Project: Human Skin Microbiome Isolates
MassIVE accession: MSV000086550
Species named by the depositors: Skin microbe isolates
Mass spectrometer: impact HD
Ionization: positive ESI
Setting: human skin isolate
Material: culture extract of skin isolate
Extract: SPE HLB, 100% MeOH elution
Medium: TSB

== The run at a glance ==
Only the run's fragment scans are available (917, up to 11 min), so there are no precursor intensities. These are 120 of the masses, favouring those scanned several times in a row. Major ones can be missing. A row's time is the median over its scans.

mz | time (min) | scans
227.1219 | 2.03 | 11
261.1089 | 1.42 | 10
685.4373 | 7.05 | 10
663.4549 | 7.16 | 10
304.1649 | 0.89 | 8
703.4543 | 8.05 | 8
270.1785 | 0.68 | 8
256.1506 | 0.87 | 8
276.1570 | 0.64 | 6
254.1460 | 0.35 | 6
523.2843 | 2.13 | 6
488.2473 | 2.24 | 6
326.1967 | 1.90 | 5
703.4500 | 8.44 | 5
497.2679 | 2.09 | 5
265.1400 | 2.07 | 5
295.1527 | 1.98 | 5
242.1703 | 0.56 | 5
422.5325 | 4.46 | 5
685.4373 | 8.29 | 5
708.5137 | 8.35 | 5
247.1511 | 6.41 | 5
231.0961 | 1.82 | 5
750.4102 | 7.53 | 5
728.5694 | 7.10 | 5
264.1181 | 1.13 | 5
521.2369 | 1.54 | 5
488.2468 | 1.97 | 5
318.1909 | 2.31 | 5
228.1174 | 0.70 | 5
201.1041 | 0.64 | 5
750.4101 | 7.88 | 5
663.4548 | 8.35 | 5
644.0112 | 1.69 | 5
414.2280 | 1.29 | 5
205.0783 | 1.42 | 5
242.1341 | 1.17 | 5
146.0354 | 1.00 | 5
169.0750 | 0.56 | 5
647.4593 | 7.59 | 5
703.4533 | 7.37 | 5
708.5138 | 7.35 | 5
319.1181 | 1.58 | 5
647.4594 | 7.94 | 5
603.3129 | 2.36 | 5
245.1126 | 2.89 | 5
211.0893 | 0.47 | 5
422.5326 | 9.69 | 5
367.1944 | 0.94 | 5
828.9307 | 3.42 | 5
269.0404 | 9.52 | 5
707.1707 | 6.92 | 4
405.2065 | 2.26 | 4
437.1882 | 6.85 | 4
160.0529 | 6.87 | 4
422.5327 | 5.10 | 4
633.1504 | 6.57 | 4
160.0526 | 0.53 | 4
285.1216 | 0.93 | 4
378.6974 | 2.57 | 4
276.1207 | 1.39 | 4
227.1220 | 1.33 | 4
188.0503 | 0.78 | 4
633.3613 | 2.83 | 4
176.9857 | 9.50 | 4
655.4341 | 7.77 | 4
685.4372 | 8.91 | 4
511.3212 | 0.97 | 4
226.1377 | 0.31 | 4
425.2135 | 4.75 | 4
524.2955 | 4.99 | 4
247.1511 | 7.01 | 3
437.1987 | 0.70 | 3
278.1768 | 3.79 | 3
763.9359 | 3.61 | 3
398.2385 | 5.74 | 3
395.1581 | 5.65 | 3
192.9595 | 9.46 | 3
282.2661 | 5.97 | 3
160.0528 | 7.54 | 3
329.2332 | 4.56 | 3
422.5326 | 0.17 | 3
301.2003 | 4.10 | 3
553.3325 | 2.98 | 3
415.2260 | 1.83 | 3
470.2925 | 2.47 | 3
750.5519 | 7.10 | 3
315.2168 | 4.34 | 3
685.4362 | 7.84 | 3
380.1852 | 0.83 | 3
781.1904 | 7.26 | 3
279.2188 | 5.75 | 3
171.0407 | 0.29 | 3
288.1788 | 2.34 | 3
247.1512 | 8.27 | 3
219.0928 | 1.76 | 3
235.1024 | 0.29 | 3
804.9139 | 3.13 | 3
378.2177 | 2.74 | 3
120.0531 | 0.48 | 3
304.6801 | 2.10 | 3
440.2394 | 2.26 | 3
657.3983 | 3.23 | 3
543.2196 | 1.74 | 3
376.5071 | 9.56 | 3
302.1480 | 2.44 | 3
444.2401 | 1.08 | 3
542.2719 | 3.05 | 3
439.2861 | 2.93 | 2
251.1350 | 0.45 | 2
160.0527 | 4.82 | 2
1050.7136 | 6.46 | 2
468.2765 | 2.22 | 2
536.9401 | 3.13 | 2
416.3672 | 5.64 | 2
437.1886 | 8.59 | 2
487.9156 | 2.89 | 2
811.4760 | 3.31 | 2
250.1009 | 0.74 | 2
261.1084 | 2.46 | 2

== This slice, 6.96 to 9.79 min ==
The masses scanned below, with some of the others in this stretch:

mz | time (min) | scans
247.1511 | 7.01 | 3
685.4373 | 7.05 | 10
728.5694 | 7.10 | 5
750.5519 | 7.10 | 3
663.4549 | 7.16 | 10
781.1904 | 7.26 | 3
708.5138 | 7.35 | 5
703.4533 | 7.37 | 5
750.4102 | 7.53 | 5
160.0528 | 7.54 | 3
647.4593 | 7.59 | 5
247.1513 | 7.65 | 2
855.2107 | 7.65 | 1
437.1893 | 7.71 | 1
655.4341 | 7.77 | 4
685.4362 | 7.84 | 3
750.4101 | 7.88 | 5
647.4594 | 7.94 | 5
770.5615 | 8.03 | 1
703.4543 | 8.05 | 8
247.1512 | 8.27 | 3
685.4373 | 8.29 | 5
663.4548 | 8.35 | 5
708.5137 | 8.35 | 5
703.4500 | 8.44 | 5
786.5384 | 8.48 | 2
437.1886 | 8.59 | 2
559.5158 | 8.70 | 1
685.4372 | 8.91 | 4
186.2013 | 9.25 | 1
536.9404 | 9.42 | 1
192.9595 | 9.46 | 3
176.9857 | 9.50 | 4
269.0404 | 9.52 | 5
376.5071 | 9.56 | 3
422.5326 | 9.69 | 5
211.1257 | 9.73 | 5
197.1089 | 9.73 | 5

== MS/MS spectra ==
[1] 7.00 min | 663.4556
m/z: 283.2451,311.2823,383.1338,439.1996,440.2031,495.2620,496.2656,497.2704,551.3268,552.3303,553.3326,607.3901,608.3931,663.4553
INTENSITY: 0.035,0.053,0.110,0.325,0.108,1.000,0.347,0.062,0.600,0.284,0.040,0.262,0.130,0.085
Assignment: Ion formula C42H64O4P+; adduct and structure open. This scan alone may not settle the call.

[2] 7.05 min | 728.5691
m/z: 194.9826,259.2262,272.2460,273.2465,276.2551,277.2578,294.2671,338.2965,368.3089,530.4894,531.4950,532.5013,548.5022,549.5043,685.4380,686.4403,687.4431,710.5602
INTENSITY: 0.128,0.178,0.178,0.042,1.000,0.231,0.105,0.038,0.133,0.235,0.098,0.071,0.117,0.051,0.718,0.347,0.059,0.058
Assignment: Tentative composition C41H78NO9+. Some main peaks are unassigned, so the spectrum may be mixed.

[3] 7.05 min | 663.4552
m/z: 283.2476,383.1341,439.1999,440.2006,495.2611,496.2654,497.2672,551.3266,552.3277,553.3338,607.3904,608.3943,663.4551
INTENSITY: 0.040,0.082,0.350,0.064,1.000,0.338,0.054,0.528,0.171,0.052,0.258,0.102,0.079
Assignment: Ion formula C42H64O4P+; adduct and structure open. This scan alone may not settle the call.

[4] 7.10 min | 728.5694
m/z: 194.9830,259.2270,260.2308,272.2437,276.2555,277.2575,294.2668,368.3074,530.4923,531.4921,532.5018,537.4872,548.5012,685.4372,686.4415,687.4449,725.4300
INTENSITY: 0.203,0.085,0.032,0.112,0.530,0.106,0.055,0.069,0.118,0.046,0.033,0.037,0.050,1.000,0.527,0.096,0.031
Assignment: Tentative composition C41H78NO9+. Some main peaks are unassigned, so the spectrum may be mixed.

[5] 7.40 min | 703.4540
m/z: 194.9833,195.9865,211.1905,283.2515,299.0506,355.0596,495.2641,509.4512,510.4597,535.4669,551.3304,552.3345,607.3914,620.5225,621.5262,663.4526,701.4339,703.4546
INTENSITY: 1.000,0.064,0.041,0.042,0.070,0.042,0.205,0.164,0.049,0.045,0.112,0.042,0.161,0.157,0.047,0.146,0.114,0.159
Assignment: Tentative composition C35H69NaO10P+.
Annotated peaks: 299.0506 C7H17NaO9P+ | 551.3304 C25H53NaO9P+ | 703.4546 precursor

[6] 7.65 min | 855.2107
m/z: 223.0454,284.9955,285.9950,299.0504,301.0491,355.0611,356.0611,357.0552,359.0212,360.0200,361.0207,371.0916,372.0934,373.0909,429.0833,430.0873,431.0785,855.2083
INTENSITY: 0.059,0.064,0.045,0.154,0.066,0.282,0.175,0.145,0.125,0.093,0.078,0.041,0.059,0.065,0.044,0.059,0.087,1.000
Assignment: Tentative composition C42H40NaO18+. This scan alone may not settle the call. (p = 0.76).
Annotated peaks: 223.0454 C7H11O8+ | 285.9950 C10H6O10+• | 359.0212 C11H12NaO12+ | 371.0916 C23H15O5+ | 373.0909 C19H17O8+ | 430.0873 C19H19NaO10+• | 431.0785 C15H20NaO13+ | 855.2083 precursor

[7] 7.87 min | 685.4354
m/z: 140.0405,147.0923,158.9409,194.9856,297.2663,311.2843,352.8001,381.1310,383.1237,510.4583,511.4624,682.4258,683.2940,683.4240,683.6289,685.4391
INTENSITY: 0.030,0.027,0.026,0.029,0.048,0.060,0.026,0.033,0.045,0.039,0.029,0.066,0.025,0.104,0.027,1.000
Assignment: Tentative composition C42H63NaO4P+. Another ion of the same compound would help confirm this.

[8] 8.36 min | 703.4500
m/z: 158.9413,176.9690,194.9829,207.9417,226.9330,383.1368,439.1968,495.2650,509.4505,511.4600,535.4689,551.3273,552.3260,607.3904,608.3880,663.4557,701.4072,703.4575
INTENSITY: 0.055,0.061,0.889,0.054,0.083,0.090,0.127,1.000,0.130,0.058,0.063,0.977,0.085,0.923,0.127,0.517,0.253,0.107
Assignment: Tentative composition C42H65NaO5P+. This scan alone may not settle the call. (p = 0.83).
Annotated peaks: 663.4557 C42H64O4P+ loss of HNaO

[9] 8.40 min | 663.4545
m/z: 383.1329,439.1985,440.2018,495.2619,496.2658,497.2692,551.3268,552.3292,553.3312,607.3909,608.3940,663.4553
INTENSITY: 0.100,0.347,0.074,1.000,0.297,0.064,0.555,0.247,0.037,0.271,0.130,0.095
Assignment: Ion formula C42H64O4P+; adduct and structure open. This scan alone may not settle the call.

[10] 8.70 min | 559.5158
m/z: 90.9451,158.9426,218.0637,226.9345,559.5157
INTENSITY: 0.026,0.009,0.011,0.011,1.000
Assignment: Likely inorganic or metal-containing ion. (p = 0.80)

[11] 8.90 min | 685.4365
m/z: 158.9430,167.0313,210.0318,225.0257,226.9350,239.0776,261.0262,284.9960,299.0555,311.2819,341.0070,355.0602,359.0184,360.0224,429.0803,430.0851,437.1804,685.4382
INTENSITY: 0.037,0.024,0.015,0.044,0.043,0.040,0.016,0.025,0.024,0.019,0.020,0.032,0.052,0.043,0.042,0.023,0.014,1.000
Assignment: Ion formula C42H63NaO4P+; adduct and structure open. Another ion of the same compound would help confirm this.

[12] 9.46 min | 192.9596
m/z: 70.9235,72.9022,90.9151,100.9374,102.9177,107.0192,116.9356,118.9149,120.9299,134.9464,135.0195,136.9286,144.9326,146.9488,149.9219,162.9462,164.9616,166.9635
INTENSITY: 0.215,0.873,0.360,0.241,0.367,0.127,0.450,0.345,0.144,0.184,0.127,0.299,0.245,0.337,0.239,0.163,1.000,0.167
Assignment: Likely inorganic or metal-containing ion. (p = 0.80)

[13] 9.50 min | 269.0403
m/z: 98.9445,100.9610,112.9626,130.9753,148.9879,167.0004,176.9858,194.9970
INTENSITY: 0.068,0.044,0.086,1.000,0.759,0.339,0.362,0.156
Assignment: Likely inorganic or metal-containing ion. (p = 0.80)

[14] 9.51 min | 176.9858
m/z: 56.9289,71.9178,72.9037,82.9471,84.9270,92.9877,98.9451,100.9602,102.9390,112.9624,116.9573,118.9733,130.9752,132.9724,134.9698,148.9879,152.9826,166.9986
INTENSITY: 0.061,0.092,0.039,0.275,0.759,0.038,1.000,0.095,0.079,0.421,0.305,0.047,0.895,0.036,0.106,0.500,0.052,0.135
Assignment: Likely inorganic or metal-containing ion. (p = 0.80)

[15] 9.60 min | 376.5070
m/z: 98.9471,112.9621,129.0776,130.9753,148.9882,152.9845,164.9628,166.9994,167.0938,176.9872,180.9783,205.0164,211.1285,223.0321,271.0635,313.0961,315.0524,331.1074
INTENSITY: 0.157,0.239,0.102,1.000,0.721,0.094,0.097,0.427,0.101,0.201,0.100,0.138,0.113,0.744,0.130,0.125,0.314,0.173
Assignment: Likely inorganic or metal-containing ion. This scan alone may not settle the call. (p = 0.78)

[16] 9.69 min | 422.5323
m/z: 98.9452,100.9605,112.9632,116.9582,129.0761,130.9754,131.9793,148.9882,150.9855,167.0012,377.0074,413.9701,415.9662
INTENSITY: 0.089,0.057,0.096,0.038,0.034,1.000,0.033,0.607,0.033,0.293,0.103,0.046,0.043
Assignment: Likely inorganic or metal-containing ion. (p = 0.80)

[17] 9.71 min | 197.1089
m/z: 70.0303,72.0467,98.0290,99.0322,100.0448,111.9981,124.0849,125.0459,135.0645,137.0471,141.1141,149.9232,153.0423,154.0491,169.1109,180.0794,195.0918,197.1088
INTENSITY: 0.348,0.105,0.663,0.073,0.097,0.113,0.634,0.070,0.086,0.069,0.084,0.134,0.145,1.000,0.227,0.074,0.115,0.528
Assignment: Likely inorganic or metal-containing ion. This scan alone may not settle the call. (p = 0.76)

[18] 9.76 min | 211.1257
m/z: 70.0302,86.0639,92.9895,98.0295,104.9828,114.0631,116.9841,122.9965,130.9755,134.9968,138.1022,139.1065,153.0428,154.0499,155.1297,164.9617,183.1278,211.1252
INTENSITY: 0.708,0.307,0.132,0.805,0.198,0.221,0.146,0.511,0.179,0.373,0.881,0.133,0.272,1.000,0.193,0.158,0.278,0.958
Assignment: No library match. No confident formula.

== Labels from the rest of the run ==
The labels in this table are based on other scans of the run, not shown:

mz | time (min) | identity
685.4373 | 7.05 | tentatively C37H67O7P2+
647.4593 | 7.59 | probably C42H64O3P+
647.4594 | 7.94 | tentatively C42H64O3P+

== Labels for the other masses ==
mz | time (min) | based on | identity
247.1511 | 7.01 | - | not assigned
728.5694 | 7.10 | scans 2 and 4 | tentatively C41H78NO9+ (the spectrum may be mixed)
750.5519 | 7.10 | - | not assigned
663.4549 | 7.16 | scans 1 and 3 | probably C42H64O4P+
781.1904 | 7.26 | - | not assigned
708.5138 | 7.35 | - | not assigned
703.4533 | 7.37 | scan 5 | tentatively C35H69NaO10P+
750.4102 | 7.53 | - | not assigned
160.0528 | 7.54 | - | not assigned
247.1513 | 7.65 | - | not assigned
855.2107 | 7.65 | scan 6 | tentatively C42H40NaO18+
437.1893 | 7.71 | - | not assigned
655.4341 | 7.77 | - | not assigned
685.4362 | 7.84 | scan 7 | tentatively C42H63NaO4P+
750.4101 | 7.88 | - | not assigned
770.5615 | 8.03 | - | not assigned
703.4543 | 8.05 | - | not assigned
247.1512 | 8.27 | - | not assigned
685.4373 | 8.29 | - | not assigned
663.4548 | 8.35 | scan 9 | probably C42H64O4P+
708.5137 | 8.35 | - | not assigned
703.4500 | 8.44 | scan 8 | tentatively C42H65NaO5P+
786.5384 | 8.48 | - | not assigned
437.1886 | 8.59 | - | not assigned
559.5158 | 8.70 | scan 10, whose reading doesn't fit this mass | not assigned
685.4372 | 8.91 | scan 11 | probably C42H63NaO4P+
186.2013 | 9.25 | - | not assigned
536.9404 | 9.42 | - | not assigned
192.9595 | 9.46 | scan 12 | probably an inorganic or metal-containing ion
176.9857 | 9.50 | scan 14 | probably an inorganic or metal-containing ion
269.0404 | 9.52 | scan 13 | probably an inorganic or metal-containing ion
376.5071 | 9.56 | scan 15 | probably an inorganic or metal-containing ion
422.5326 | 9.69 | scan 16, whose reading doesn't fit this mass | not assigned
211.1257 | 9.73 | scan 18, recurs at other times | not assigned (perhaps background, or a peak's tail)
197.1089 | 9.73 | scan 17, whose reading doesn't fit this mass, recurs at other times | not assigned (perhaps background, or a peak's tail)